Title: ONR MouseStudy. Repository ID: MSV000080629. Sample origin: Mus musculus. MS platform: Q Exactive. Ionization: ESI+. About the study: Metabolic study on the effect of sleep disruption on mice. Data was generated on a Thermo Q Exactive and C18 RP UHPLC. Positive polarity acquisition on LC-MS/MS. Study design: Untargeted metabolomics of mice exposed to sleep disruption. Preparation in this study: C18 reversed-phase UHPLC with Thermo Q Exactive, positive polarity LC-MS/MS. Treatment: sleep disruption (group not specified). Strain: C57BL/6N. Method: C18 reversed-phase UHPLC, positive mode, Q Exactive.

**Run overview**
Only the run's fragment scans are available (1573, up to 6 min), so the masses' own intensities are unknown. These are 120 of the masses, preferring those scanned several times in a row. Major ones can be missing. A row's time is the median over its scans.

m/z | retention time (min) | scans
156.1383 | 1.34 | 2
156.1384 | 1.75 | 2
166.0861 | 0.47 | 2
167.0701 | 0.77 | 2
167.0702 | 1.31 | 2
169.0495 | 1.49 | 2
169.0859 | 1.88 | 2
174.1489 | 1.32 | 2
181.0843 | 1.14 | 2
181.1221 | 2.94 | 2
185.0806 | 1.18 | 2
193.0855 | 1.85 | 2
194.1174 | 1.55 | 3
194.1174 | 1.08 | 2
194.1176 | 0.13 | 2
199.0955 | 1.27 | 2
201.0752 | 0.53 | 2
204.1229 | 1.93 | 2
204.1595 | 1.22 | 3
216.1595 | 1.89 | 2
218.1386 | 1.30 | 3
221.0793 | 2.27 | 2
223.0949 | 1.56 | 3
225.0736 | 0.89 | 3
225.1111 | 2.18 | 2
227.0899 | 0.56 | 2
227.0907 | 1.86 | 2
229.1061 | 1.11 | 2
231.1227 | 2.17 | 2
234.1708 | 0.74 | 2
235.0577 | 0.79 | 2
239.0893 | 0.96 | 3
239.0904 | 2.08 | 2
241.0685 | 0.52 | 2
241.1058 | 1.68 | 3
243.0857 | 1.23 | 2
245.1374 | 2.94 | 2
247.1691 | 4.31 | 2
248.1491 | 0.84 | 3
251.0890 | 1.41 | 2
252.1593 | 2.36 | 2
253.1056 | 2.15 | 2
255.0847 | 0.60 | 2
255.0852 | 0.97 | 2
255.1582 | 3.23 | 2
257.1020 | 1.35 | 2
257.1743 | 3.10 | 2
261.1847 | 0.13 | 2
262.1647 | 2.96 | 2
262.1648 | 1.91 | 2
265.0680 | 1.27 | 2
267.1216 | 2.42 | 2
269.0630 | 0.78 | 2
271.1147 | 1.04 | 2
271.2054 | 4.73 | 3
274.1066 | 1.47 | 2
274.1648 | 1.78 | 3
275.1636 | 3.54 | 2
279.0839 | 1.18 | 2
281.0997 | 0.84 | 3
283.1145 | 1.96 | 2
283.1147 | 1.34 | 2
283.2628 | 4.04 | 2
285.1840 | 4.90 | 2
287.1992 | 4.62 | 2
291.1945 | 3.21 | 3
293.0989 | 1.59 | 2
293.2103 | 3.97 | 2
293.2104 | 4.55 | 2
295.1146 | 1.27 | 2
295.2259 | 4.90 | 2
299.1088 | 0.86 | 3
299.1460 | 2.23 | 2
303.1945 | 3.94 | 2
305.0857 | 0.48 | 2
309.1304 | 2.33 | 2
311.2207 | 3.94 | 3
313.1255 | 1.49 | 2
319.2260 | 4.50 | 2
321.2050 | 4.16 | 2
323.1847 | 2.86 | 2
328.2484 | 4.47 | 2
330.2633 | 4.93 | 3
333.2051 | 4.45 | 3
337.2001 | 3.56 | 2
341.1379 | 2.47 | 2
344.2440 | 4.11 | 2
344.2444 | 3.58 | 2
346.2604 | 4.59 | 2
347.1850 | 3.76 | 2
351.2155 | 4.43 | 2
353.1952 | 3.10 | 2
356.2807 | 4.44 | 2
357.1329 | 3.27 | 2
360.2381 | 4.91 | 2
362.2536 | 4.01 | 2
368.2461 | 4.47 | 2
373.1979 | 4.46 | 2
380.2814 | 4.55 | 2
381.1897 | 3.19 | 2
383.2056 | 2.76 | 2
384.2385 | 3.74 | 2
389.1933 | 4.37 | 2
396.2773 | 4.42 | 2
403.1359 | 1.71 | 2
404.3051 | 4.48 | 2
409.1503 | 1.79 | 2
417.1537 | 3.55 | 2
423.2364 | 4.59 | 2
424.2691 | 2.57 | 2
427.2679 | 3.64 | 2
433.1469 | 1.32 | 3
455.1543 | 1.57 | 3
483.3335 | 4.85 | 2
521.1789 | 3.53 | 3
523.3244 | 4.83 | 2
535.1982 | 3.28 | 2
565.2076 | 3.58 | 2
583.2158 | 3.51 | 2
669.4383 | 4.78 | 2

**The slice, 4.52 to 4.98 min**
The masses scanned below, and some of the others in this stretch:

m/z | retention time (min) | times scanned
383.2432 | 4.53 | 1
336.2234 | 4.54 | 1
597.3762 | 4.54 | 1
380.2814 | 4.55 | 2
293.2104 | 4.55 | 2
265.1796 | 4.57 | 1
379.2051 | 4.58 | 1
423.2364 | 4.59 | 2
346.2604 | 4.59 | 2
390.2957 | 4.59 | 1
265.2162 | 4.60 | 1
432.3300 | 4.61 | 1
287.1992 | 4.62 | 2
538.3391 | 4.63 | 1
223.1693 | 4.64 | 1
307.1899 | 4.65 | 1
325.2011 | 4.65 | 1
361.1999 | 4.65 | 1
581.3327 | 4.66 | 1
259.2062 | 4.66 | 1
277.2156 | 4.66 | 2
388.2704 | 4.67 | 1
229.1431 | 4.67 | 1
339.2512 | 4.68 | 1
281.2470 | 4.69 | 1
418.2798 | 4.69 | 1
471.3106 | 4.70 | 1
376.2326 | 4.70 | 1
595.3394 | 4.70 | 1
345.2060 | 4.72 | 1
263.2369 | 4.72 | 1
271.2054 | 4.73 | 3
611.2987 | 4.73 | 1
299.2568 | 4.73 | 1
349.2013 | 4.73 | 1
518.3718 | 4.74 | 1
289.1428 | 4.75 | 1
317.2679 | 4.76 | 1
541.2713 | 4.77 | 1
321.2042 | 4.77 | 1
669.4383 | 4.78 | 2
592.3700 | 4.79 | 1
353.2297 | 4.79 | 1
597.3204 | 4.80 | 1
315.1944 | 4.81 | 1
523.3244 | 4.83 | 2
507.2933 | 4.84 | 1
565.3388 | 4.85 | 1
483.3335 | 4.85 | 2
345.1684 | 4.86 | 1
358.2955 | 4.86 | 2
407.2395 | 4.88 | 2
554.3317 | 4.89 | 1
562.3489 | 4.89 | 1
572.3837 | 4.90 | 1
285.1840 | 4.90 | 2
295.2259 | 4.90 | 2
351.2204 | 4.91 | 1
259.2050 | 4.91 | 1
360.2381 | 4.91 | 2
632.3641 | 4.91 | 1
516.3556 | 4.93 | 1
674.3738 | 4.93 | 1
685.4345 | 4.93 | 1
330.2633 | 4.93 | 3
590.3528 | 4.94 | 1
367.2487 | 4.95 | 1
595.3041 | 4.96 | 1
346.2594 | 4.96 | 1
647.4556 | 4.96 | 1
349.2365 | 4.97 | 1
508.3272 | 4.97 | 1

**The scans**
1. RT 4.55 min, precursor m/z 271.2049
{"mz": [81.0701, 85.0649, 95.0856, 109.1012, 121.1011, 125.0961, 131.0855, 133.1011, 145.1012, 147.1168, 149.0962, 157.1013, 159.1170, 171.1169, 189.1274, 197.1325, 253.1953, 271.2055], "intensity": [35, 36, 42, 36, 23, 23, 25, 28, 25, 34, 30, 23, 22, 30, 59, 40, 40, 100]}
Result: Ion formula C19H27O+; adduct and structure open.
Peak formulas, by exact mass: m/z 81.0701 C6H9+ | m/z 85.0649 C5H9O+ | m/z 95.0856 C7H11+ | m/z 109.1012 C8H13+ | m/z 125.0961 C8H13O+ | m/z 131.0855 C10H11+ | m/z 145.1012 C11H13+ | m/z 147.1168 C11H15+ | m/z 149.0962 C10H13O+ | m/z 157.1013 C12H13+ | m/z 159.1170 C12H15+ | m/z 171.1169 C13H15+ | m/z 189.1274 C13H17O+ (C6H10 lost) | m/z 197.1325 C15H17+ (C4H10O lost) | m/z 253.1953 C19H25+ (H2O lost) | m/z 271.2055 C19H27O+ precursor

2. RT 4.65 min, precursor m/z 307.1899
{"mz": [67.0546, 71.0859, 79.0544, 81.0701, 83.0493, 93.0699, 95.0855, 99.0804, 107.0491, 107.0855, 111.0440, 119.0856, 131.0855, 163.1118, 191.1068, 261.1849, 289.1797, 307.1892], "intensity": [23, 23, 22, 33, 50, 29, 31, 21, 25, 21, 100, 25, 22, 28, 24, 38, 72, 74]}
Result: Ion formula C18H27O4+; adduct and structure open.
Peak formulas, by exact mass: m/z 67.0546 C5H7+ | m/z 71.0859 C5H11+ | m/z 79.0544 C6H7+ | m/z 81.0701 C6H9+ | m/z 83.0493 C5H7O+ | m/z 93.0699 C7H9+ | m/z 95.0855 C7H11+ | m/z 99.0804 C6H11O+ | m/z 107.0491 C7H7O+ | m/z 107.0855 C8H11+ | m/z 111.0440 C6H7O2+ | m/z 119.0856 C9H11+ | m/z 131.0855 C10H11+ | m/z 163.1118 C11H15O+ | m/z 191.1068 C12H15O2+ | m/z 261.1849 C17H25O2+ (CH2O2 lost) | m/z 289.1797 C18H25O3+ (H2O lost) | m/z 307.1892 C18H27O4+ precursor

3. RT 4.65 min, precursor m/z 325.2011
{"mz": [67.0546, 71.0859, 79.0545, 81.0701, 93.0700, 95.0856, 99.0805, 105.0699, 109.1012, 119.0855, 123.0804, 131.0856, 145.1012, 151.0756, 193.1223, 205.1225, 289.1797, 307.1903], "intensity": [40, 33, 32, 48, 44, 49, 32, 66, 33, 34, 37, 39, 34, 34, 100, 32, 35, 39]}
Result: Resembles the [M+H-2H2O]+ spectrum of FA 18:2;O3 (m/z 293.2111); the precursor differs by +O2. Ion formula C18H29O5+. The link is tentative.
Peak formulas, by exact mass: m/z 67.0546 C5H7+ | m/z 79.0545 C6H7+ | m/z 81.0701 C6H9+ | m/z 93.0700 C7H9+ | m/z 95.0856 C7H11+ | m/z 105.0699 C8H9+ | m/z 109.1012 C8H13+ | m/z 119.0855 C9H11+ | m/z 123.0804 C8H11O+ | m/z 131.0856 C10H11+ | m/z 145.1012 C11H13+ | m/z 151.0756 C9H11O2+ | m/z 193.1223 C12H17O2+ | m/z 205.1225 C13H17O2+ | m/z 289.1797 C18H25O3+ (2 H2O lost) | m/z 307.1903 C18H27O4+ (H2O lost)

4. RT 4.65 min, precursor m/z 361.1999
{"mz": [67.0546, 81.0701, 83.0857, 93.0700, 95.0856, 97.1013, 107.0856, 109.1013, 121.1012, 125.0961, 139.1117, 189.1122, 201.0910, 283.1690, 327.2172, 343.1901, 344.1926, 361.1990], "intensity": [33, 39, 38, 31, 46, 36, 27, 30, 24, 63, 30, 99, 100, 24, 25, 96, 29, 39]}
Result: Tentative composition C19H30NaO5+. This ion alone may not settle the call.
Peak formulas, by exact mass: m/z 67.0546 C5H7+ | m/z 81.0701 C6H9+ | m/z 83.0857 C6H11+ | m/z 93.0700 C7H9+ | m/z 95.0856 C7H11+ | m/z 97.1013 C7H13+ | m/z 107.0856 C8H11+ | m/z 109.1013 C8H13+ | m/z 125.0961 C8H13O+ | m/z 139.1117 C9H15O+ | m/z 189.1122 C9H17O4+ | m/z 343.1901 C19H28NaO4+ (H2O lost) | m/z 361.1990 C19H30NaO5+ precursor

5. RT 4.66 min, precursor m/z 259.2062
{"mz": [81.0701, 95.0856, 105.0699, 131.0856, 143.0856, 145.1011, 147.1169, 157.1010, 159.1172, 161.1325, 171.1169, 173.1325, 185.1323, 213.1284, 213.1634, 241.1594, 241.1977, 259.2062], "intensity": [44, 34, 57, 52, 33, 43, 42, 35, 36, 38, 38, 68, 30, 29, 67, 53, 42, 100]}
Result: Ion formula C18H27O+; adduct and structure open.
Peak formulas, by exact mass: m/z 81.0701 C6H9+ | m/z 95.0856 C7H11+ | m/z 105.0699 C8H9+ | m/z 131.0856 C10H11+ | m/z 143.0856 C11H11+ | m/z 145.1011 C11H13+ | m/z 147.1169 C11H15+ | m/z 157.1010 C12H13+ | m/z 159.1172 C12H15+ | m/z 161.1325 C12H17+ (C6H10O lost) | m/z 171.1169 C13H15+ (C5H12O lost) | m/z 173.1325 C13H17+ (C5H10O lost) | m/z 185.1323 C14H17+ (C4H10O lost) | m/z 213.1634 C16H21+ (C2H6O lost) | m/z 259.2062 C18H27O+ precursor

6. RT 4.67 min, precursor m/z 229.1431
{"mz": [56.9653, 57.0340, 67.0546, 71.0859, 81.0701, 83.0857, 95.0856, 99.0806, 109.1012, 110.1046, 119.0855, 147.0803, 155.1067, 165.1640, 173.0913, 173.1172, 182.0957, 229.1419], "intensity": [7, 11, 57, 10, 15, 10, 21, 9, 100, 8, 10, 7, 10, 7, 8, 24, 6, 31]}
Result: C12H21O4+; most likely C12H20O4 as [M+H]+. No structure assigned.
Peak formulas, by exact mass: m/z 57.0340 C3H5O+ | m/z 67.0546 C5H7+ | m/z 71.0859 C5H11+ | m/z 81.0701 C6H9+ | m/z 83.0857 C6H11+ | m/z 95.0856 C7H11+ | m/z 99.0806 C6H11O+ | m/z 109.1012 C8H13+ | m/z 119.0855 C9H11+ | m/z 147.0803 C10H11O+ | m/z 155.1067 C9H15O2+ (C3H6O2 lost) | m/z 173.1172 C9H17O3+ (C3H4O lost) | m/z 229.1419 C12H21O4+ precursor

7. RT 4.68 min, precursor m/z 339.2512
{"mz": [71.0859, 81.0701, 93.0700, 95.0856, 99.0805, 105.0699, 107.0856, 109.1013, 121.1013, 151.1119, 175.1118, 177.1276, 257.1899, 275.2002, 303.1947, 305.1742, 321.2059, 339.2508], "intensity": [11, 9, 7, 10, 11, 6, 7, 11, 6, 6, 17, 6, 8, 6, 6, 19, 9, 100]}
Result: Ion formula C20H35O4+; adduct and structure open. This scan alone may not settle the call.
Peak formulas, by exact mass: m/z 71.0859 C5H11+ | m/z 81.0701 C6H9+ | m/z 93.0700 C7H9+ | m/z 95.0856 C7H11+ | m/z 99.0805 C6H11O+ | m/z 105.0699 C8H9+ | m/z 107.0856 C8H11+ | m/z 109.1013 C8H13+ | m/z 151.1119 C10H15O+ | m/z 175.1118 C12H15O+ | m/z 177.1276 C12H17O+ | m/z 257.1899 C18H25O+ | m/z 275.2002 C18H27O2+ | m/z 339.2508 C20H35O4+ precursor
Structure candidates for C20H34O4 [M+H]+, most likely first: aphidicolin, CC1(CO)C(O)CCC2(C)C1CCC1CC3CC12CCC3(O)CO (0.12) | other (0.88)

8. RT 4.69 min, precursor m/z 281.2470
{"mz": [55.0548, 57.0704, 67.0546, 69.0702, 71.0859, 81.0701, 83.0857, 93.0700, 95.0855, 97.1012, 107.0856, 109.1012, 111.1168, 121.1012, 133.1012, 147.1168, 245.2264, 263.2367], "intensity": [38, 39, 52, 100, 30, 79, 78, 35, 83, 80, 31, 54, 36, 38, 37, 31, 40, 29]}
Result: Ion formula C18H33O2+; adduct and structure open.
Peak formulas, by exact mass: m/z 55.0548 C4H7+ | m/z 57.0704 C4H9+ | m/z 67.0546 C5H7+ | m/z 69.0702 C5H9+ | m/z 71.0859 C5H11+ | m/z 81.0701 C6H9+ | m/z 83.0857 C6H11+ | m/z 93.0700 C7H9+ | m/z 95.0855 C7H11+ | m/z 97.1012 C7H13+ | m/z 107.0856 C8H11+ | m/z 109.1012 C8H13+ | m/z 111.1168 C8H15+ | m/z 147.1168 C11H15+ | m/z 245.2264 C18H29+ (2 H2O lost) | m/z 263.2367 C18H31O+ (H2O lost)

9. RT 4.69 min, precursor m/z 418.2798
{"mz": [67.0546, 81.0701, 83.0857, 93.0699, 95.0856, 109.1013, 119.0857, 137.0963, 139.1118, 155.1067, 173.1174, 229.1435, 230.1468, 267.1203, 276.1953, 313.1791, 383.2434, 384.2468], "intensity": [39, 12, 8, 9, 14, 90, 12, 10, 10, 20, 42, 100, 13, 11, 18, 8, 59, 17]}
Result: Tentative composition C21H40NO7+.
Peak formulas, by exact mass: m/z 67.0546 C5H7+ | m/z 81.0701 C6H9+ | m/z 83.0857 C6H11+ | m/z 93.0699 C7H9+ | m/z 95.0856 C7H11+ | m/z 109.1013 C8H13+ | m/z 119.0857 C9H11+ | m/z 137.0963 C9H13O+ | m/z 139.1118 C9H15O+ | m/z 155.1067 C9H15O2+ | m/z 173.1174 C9H17O3+ | m/z 229.1435 C12H21O4+ | m/z 383.2434 C21H35O6+ (H2O + NH3 lost)

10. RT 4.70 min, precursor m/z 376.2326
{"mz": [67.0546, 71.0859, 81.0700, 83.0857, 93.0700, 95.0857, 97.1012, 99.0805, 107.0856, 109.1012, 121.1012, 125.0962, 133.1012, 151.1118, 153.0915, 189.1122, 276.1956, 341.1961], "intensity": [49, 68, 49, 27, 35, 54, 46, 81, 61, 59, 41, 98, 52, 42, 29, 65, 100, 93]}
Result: Tentative composition C18H34NO7+. This scan alone may not settle the call.
Peak formulas, by exact mass: m/z 67.0546 C5H7+ | m/z 71.0859 C5H11+ | m/z 81.0700 C6H9+ | m/z 83.0857 C6H11+ | m/z 93.0700 C7H9+ | m/z 95.0857 C7H11+ | m/z 97.1012 C7H13+ | m/z 99.0805 C6H11O+ | m/z 107.0856 C8H11+ | m/z 109.1012 C8H13+ | m/z 125.0962 C8H13O+ | m/z 151.1118 C10H15O+ | m/z 153.0915 C9H13O2+ | m/z 189.1122 C9H17O4+ | m/z 276.1956 C17H26NO2+ | m/z 341.1961 C18H29O6+ (H2O + NH3 lost)

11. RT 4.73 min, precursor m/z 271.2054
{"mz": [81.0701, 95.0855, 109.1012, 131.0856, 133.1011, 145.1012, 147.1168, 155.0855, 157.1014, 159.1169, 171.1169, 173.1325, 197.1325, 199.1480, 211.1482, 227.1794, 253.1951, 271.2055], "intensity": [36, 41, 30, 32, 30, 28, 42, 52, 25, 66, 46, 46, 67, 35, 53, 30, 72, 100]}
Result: Ion formula C19H27O+; adduct and structure open. Likely class: Steroids and steroid derivatives.
Peak formulas, by exact mass: m/z 81.0701 C6H9+ | m/z 95.0855 C7H11+ | m/z 109.1012 C8H13+ | m/z 131.0856 C10H11+ | m/z 145.1012 C11H13+ | m/z 147.1168 C11H15+ | m/z 155.0855 C12H11+ | m/z 157.1014 C12H13+ | m/z 159.1169 C12H15+ | m/z 171.1169 C13H15+ | m/z 173.1325 C13H17+ (C6H10O lost) | m/z 197.1325 C15H17+ (C4H10O lost) | m/z 199.1480 C15H19+ (C4H8O lost) | m/z 211.1482 C16H19+ (C3H8O lost) | m/z 227.1794 C17H23+ (C2H4O lost) | m/z 253.1951 C19H25+ (H2O lost) | m/z 271.2055 C19H27O+ precursor

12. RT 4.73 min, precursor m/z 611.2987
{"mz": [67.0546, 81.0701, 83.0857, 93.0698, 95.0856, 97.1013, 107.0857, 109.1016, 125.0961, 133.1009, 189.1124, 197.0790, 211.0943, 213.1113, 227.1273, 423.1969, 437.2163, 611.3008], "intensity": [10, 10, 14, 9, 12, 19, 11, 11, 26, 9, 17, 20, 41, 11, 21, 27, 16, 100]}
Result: Tentative composition C29H48NaO12+.
Peak formulas, by exact mass: m/z 67.0546 C5H7+ | m/z 81.0701 C6H9+ | m/z 83.0857 C6H11+ | m/z 93.0698 C7H9+ | m/z 95.0856 C7H11+ | m/z 97.1013 C7H13+ | m/z 107.0857 C8H11+ | m/z 109.1016 C8H13+ | m/z 125.0961 C8H13O+ | m/z 189.1124 C9H17O4+ | m/z 197.0790 C8H14NaO4+ | m/z 211.0943 C9H16NaO4+ | m/z 227.1273 C12H19O4+ | m/z 423.1969 C20H32NaO8+ | m/z 611.3008 C29H48NaO12+ precursor

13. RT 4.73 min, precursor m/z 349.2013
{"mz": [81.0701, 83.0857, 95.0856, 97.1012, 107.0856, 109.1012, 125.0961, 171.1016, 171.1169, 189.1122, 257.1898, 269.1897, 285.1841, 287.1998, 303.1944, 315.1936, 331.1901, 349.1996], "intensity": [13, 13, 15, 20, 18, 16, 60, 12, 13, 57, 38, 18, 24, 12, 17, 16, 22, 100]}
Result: Tentative composition C18H30NaO5+.
Peak formulas, by exact mass: m/z 81.0701 C6H9+ | m/z 83.0857 C6H11+ | m/z 95.0856 C7H11+ | m/z 97.1012 C7H13+ | m/z 107.0856 C8H11+ | m/z 109.1012 C8H13+ | m/z 125.0961 C8H13O+ | m/z 171.1016 C9H15O3+ | m/z 171.1169 C13H15+ | m/z 189.1122 C9H17O4+ | m/z 257.1898 C18H25O+ | m/z 269.1897 C17H26NaO+ (CH4O4 lost) | m/z 285.1841 C17H26NaO2+ (CH2O2 + H2O lost) | m/z 287.1998 C17H28NaO2+ (CH2O3 lost) | m/z 303.1944 C17H28NaO3+ (CH2O2 lost) | m/z 331.1901 C18H28NaO4+ (H2O lost) | m/z 349.1996 C18H30NaO5+ precursor

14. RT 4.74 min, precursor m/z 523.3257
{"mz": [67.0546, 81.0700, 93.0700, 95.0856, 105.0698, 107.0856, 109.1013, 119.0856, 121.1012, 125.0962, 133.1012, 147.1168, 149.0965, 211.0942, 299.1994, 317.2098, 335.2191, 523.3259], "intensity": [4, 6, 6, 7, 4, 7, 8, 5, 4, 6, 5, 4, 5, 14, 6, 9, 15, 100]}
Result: Ion formula C29H47O8+; adduct and structure open. This ion alone may not settle the call.
Peak formulas, by exact mass: m/z 67.0546 C5H7+ | m/z 81.0700 C6H9+ | m/z 93.0700 C7H9+ | m/z 95.0856 C7H11+ | m/z 105.0698 C8H9+ | m/z 107.0856 C8H11+ | m/z 109.1013 C8H13+ | m/z 119.0856 C9H11+ | m/z 125.0962 C8H13O+ | m/z 147.1168 C11H15+ | m/z 149.0965 C10H13O+ | m/z 299.1994 C20H27O2+ | m/z 317.2098 C20H29O3+ | m/z 335.2191 C20H31O4+ | m/z 523.3259 C29H47O8+ precursor

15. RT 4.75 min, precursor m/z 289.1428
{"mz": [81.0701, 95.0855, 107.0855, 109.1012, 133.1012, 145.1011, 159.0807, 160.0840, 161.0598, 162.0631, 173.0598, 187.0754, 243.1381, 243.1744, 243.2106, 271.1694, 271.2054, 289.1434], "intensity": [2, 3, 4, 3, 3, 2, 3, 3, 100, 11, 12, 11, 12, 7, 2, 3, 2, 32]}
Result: C17H21O4+; most likely C17H20O4 as [M+H]+. No structure assigned.
Peak formulas, by exact mass: m/z 161.0598 C10H9O2+ | m/z 173.0598 C11H9O2+ | m/z 187.0754 C12H11O2+ | m/z 243.1381 C16H19O2+ (CH2O2 lost) | m/z 289.1434 C17H21O4+ precursor
Structure candidates for C17H20O4 [M+H]+, most likely first: CC1(C(=O)O)CCCC2(C)c3ccc(O)cc3C(=O)CC12 (0.44) | other (0.56)

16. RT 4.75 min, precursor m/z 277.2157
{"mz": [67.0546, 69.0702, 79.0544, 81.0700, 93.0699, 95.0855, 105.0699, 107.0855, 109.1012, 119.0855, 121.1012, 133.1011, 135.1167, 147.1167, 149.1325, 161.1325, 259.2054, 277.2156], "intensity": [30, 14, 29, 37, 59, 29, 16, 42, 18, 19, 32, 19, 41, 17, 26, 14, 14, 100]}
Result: Ion formula C18H29O2+; adduct and structure open.
Peak formulas, by exact mass: m/z 67.0546 C5H7+ | m/z 69.0702 C5H9+ | m/z 79.0544 C6H7+ | m/z 81.0700 C6H9+ | m/z 93.0699 C7H9+ | m/z 95.0855 C7H11+ | m/z 105.0699 C8H9+ | m/z 107.0855 C8H11+ | m/z 109.1012 C8H13+ | m/z 119.0855 C9H11+ | m/z 135.1167 C10H15+ | m/z 147.1167 C11H15+ | m/z 149.1325 C11H17+ | m/z 161.1325 C12H17+ | m/z 259.2054 C18H27O+ (H2O lost) | m/z 277.2156 C18H29O2+ precursor

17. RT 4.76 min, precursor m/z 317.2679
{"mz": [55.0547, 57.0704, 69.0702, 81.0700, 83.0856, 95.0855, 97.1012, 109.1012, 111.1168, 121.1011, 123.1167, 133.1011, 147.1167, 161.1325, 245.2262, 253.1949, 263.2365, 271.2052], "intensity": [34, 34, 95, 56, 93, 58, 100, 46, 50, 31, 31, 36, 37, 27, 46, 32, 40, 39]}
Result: Likely 9,10-Dihydroxystearic acid, CCCCCCCCC(O)C(O)CCCCCCCC(=O)O or a close isomer (C18H36O4, [M+H]+).
Peak formulas, by exact mass: m/z 55.0547 C4H7+ | m/z 57.0704 C4H9+ | m/z 69.0702 C5H9+ | m/z 81.0700 C6H9+ | m/z 83.0856 C6H11+ | m/z 95.0855 C7H11+ | m/z 97.1012 C7H13+ | m/z 109.1012 C8H13+ | m/z 111.1168 C8H15+ | m/z 123.1167 C9H15+ | m/z 147.1167 C11H15+ | m/z 161.1325 C12H17+ | m/z 245.2262 C18H29+ | m/z 263.2365 C18H31O+ (3 H2O lost)

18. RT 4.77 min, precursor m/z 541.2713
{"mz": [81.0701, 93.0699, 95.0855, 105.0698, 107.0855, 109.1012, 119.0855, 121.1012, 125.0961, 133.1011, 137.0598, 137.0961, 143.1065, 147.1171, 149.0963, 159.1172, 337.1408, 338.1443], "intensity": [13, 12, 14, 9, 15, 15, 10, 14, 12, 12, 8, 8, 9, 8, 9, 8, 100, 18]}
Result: Fragments with one fitting formula: 159.1172 C12H15+, 147.1171 C11H15+, 119.0855 C9H11+, 109.1012 C8H13+, 107.0855 C8H11+, 105.0698 C8H9+, 95.0855 C7H11+, 93.0699 C7H9+, 81.0701 C6H9+. Candidate ion formulas, none certain: C31H42O6P+, score 0.09. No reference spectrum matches.

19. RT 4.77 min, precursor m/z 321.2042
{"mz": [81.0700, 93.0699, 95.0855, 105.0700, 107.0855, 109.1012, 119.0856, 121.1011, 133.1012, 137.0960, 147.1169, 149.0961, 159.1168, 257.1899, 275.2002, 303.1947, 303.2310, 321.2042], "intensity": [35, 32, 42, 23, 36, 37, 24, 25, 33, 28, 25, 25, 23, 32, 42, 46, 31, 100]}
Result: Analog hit: FA 18:2;O3 | [M+H-2H2O]+ | delta +27.9949 | +CO. Ion formula C19H29O4+. The scaffold is a hypothesis.
Peak formulas, by exact mass: m/z 81.0700 C6H9+ | m/z 93.0699 C7H9+ | m/z 95.0855 C7H11+ | m/z 105.0700 C8H9+ | m/z 107.0855 C8H11+ | m/z 109.1012 C8H13+ | m/z 119.0856 C9H11+ | m/z 137.0960 C9H13O+ | m/z 147.1169 C11H15+ | m/z 149.0961 C10H13O+ | m/z 159.1168 C12H15+ | m/z 257.1899 C18H25O+ (CH2O2 + H2O lost) | m/z 275.2002 C18H27O2+ (CH2O2 lost) | m/z 303.1947 C19H27O3+ (H2O lost) | m/z 321.2042 C19H29O4+ precursor

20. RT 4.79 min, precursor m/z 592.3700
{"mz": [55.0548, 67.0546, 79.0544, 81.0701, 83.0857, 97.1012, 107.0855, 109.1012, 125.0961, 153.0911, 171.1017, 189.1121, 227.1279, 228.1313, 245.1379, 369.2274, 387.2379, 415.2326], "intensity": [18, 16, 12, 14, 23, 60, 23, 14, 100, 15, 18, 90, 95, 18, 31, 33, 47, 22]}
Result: C29H54NO11+; most likely C29H50O11 as [M+NH4]+. No structure assigned.
Peak formulas, by exact mass: m/z 55.0548 C4H7+ | m/z 67.0546 C5H7+ | m/z 79.0544 C6H7+ | m/z 81.0701 C6H9+ | m/z 83.0857 C6H11+ | m/z 97.1012 C7H13+ | m/z 107.0855 C8H11+ | m/z 109.1012 C8H13+ | m/z 125.0961 C8H13O+ | m/z 153.0911 C9H13O2+ | m/z 171.1017 C9H15O3+ | m/z 189.1121 C9H17O4+ | m/z 227.1279 C12H19O4+ | m/z 245.1379 C12H21O5+ | m/z 369.2274 C20H33O6+ | m/z 387.2379 C20H35O7+ | m/z 415.2326 C21H35O8+

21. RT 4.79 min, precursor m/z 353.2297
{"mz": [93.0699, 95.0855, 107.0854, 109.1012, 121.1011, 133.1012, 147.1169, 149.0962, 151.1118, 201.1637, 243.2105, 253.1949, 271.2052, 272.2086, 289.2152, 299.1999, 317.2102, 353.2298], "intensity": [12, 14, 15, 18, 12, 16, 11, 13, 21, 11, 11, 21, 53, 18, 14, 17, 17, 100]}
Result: C20H33O5+; most likely C20H32O5 as [M+H]+. No structure assigned.
Peak formulas, by exact mass: m/z 93.0699 C7H9+ | m/z 95.0855 C7H11+ | m/z 107.0854 C8H11+ | m/z 109.1012 C8H13+ | m/z 147.1169 C11H15+ | m/z 149.0962 C10H13O+ | m/z 151.1118 C10H15O+ | m/z 201.1637 C15H21+ | m/z 243.2105 C18H27+ | m/z 253.1949 C19H25+ | m/z 271.2052 C19H27O+ | m/z 289.2152 C19H29O2+ (CH2O2 + H2O lost) | m/z 299.1999 C20H27O2+ (3 H2O lost) | m/z 317.2102 C20H29O3+ (2 H2O lost) | m/z 353.2298 C20H33O5+ precursor

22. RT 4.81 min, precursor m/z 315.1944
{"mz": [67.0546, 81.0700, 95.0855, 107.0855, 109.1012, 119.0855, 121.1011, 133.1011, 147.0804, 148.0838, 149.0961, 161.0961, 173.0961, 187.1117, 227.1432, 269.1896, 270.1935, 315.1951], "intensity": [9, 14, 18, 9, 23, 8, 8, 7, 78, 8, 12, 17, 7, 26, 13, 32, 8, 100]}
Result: Ion formula C20H27O3+; adduct and structure open.
Peak formulas, by exact mass: m/z 67.0546 C5H7+ | m/z 81.0700 C6H9+ | m/z 95.0855 C7H11+ | m/z 107.0855 C8H11+ | m/z 109.1012 C8H13+ | m/z 119.0855 C9H11+ | m/z 147.0804 C10H11O+ | m/z 149.0961 C10H13O+ | m/z 161.0961 C11H13O+ | m/z 173.0961 C12H13O+ | m/z 187.1117 C13H15O+ | m/z 227.1432 C16H19O+ (C4H8O2 lost) | m/z 269.1896 C19H25O+ (CH2O2 lost) | m/z 315.1951 C20H27O3+ precursor

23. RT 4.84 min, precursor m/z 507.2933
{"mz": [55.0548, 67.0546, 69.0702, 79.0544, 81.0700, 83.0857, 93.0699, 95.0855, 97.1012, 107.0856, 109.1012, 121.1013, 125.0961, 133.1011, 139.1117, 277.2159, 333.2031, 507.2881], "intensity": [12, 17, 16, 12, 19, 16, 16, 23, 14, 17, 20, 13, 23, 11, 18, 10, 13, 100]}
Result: Fragments with one fitting formula: 109.1012 C8H13+, 107.0856 C8H11+, 97.1012 C7H13+, 95.0855 C7H11+, 93.0699 C7H9+, 83.0857 C6H11+, 81.0700 C6H9+, 79.0544 C6H7+, 69.0702 C5H9+, 67.0546 C5H7+, 55.0548 C4H7+. Candidate ion formulas, none certain: C28H43O8+, score 0.41. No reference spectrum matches.

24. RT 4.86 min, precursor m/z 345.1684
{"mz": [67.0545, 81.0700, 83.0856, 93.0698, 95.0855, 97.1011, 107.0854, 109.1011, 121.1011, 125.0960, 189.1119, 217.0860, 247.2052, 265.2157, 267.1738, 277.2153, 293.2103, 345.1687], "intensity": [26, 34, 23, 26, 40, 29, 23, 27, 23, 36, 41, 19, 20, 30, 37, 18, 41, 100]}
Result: Fragments with one fitting formula: 109.1011 C8H13+, 107.0854 C8H11+, 97.1011 C7H13+, 95.0855 C7H11+, 93.0698 C7H9+, 83.0856 C6H11+, 81.0700 C6H9+, 67.0545 C5H7+. No formula scored well. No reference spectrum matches.

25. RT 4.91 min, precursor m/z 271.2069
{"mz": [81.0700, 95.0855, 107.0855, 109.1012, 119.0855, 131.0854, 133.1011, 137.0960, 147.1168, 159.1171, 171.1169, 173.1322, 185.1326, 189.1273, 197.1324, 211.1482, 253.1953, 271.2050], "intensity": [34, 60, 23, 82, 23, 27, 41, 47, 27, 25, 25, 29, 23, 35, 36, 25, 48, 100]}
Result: Ion formula C19H27O+; adduct and structure open.
Peak formulas, by exact mass: m/z 81.0700 C6H9+ | m/z 95.0855 C7H11+ | m/z 107.0855 C8H11+ | m/z 109.1012 C8H13+ | m/z 119.0855 C9H11+ | m/z 131.0854 C10H11+ | m/z 137.0960 C9H13O+ | m/z 147.1168 C11H15+ | m/z 159.1171 C12H15+ | m/z 171.1169 C13H15+ | m/z 173.1322 C13H17+ (C6H10O lost) | m/z 185.1326 C14H17+ (C5H10O lost) | m/z 189.1273 C13H17O+ (C6H10 lost) | m/z 197.1324 C15H17+ (C4H10O lost) | m/z 211.1482 C16H19+ (C3H8O lost) | m/z 253.1953 C19H25+ (H2O lost) | m/z 271.2050 C19H27O+ precursor

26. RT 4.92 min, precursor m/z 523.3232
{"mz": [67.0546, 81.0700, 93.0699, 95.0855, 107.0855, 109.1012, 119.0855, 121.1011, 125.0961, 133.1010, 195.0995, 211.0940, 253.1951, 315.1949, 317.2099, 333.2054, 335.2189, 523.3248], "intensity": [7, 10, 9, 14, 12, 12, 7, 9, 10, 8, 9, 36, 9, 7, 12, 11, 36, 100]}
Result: C27H48NaO8+; most likely C27H48O8 as [M+Na]+. No structure assigned. This scan alone may not settle the call.
Peak formulas, by exact mass: m/z 67.0546 C5H7+ | m/z 81.0700 C6H9+ | m/z 93.0699 C7H9+ | m/z 95.0855 C7H11+ | m/z 107.0855 C8H11+ | m/z 109.1012 C8H13+ | m/z 119.0855 C9H11+ | m/z 125.0961 C8H13O+ | m/z 195.0995 C9H16NaO3+ | m/z 211.0940 C9H16NaO4+ | m/z 253.1951 C19H25+ | m/z 315.1949 C18H28NaO3+ | m/z 317.2099 C18H30NaO3+ | m/z 333.2054 C18H30NaO4+ | m/z 335.2189 C18H32NaO4+ | m/z 523.3248 C27H48NaO8+ precursor

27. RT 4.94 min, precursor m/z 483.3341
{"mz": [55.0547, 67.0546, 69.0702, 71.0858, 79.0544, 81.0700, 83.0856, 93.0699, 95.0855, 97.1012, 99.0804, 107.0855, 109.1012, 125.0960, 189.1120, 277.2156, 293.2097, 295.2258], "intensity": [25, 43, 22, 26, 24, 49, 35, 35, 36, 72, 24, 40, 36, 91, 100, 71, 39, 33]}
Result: Fragments with one fitting formula: 109.1012 C8H13+, 107.0855 C8H11+, 97.1012 C7H13+, 95.0855 C7H11+, 93.0699 C7H9+, 83.0856 C6H11+, 81.0700 C6H9+, 79.0544 C6H7+, 71.0858 C5H11+, 69.0702 C5H9+, 67.0546 C5H7+, 55.0547 C4H7+. Candidate ion formulas, none certain: C27H47O7+, score 0.15. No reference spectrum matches.

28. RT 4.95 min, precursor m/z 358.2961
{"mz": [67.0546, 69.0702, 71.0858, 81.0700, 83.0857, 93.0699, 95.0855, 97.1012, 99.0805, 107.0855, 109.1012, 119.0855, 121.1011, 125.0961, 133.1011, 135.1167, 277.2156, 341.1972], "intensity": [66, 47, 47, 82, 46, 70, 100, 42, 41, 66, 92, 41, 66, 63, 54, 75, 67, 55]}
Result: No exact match. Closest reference: 14-hydroxy-14-(hydroxymethyl)-5,9-dimethyltetracyclo[11.2.1.0,.0,]hexadecane-5-carboxylic acid, CC1(C(=O)O)CCCC2(C)C3CCC4CC3(CCC12)CC4(O)CO ([M+NH4]+ 354.2639), shifted by +4.0313 (+H4). So [M+NH4]+ of C20H36O4. Treat the relationship as a lead only.
Peak formulas, by exact mass: m/z 67.0546 C5H7+ | m/z 69.0702 C5H9+ | m/z 71.0858 C5H11+ | m/z 81.0700 C6H9+ | m/z 83.0857 C6H11+ | m/z 93.0699 C7H9+ | m/z 95.0855 C7H11+ | m/z 97.1012 C7H13+ | m/z 99.0805 C6H11O+ | m/z 107.0855 C8H11+ | m/z 109.1012 C8H13+ | m/z 119.0855 C9H11+ | m/z 125.0961 C8H13O+ | m/z 135.1167 C10H15+

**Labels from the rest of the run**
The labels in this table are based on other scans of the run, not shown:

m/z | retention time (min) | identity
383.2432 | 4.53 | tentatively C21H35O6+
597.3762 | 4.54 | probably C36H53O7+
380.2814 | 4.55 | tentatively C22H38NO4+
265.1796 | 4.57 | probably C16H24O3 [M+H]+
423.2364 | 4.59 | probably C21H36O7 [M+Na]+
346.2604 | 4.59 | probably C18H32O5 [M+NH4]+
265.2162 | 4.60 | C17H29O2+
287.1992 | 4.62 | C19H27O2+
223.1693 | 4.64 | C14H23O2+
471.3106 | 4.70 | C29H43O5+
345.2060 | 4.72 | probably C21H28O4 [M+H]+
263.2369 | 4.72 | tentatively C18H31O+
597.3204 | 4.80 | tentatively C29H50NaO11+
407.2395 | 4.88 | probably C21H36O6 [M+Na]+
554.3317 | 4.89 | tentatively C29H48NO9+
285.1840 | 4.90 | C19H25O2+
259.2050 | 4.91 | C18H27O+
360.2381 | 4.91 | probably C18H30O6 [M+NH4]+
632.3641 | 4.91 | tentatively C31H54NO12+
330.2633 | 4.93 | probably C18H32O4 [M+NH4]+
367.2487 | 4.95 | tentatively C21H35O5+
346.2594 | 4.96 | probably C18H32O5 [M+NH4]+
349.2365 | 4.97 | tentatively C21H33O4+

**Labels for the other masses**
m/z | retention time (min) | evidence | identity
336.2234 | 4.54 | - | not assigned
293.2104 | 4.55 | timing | probably [M+H-2H2O]+ of the molecule that gives 346.2604 (C18H32O5)
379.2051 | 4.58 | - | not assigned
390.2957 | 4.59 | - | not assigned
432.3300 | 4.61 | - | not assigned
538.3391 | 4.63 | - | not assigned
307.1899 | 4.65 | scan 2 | C18H27O4+
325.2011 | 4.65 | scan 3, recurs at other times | C18H29O5+ (perhaps background, or a peak's tail)
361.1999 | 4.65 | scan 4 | tentatively C19H30NaO5+
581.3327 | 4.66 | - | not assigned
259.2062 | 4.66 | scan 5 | C18H27O+
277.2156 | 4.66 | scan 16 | C18H29O2+
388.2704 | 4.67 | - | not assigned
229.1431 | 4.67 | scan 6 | probably C12H20O4 [M+H]+
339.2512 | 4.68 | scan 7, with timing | probably C20H35O4+, though it may just be [M+Na]+ of the molecule that gives 317.2679 (likely 9,10-Dihydroxystearic acid or an isomer)
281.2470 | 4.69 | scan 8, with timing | probably [M+H-2H2O]+ of the molecule that gives 317.2679 (likely 9,10-Dihydroxystearic acid or an isomer)
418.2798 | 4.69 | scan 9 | tentatively C21H40NO7+
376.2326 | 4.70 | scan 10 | tentatively C18H34NO7+
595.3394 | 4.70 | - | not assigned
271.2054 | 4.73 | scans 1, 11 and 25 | C19H27O+
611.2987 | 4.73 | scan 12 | tentatively C29H48NaO12+
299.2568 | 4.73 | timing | probably [M+H-H2O]+ of the molecule that gives 317.2679 (likely 9,10-Dihydroxystearic acid or an isomer)
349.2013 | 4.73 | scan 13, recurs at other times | tentatively C18H30NaO5+ (perhaps background, or a peak's tail)
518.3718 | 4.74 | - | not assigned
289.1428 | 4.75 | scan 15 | probably C17H20O4 [M+H]+
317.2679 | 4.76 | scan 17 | likely 9,10-Dihydroxystearic acid or an isomer, C18H36O4 [M+H]+
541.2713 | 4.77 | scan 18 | not assigned
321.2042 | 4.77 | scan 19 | C19H29O4+
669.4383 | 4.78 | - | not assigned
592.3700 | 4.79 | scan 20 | probably C29H50O11 [M+NH4]+
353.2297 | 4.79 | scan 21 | probably C20H32O5 [M+H]+
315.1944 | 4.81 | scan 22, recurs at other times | C20H27O3+ (perhaps background, or a peak's tail)
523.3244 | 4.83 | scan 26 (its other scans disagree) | probably C27H48O8 [M+Na]+
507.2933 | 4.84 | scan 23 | not assigned
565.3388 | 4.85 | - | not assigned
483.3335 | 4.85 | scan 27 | not assigned
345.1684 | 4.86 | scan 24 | not assigned
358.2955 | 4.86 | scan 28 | probably C20H36O4 [M+NH4]+
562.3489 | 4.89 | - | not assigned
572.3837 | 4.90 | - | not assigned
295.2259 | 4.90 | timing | probably [M+H-H2O]+ of the molecule that gives 330.2633 (C18H32O4)
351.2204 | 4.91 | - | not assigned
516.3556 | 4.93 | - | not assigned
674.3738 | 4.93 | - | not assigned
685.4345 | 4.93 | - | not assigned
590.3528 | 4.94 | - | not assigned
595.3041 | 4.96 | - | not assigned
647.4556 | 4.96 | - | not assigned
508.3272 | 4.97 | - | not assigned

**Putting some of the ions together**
- At 4.59 min, 2 masses probably come from one molecule, C18H32O5: 346.2604 [M+NH4]+ and 293.2104 [M+H-2H2O]+.
- At 4.76 min, 3 masses probably come from one molecule, likely 9,10-Dihydroxystearic acid or an isomer (C18H36O4): 317.2679 [M+H]+, 299.2568 [M+H-H2O]+ and 281.2470 [M+H-2H2O]+.
- At 4.93 min, 2 masses probably come from one molecule, C18H32O4: 330.2633 [M+NH4]+ and 295.2259 [M+H-H2O]+.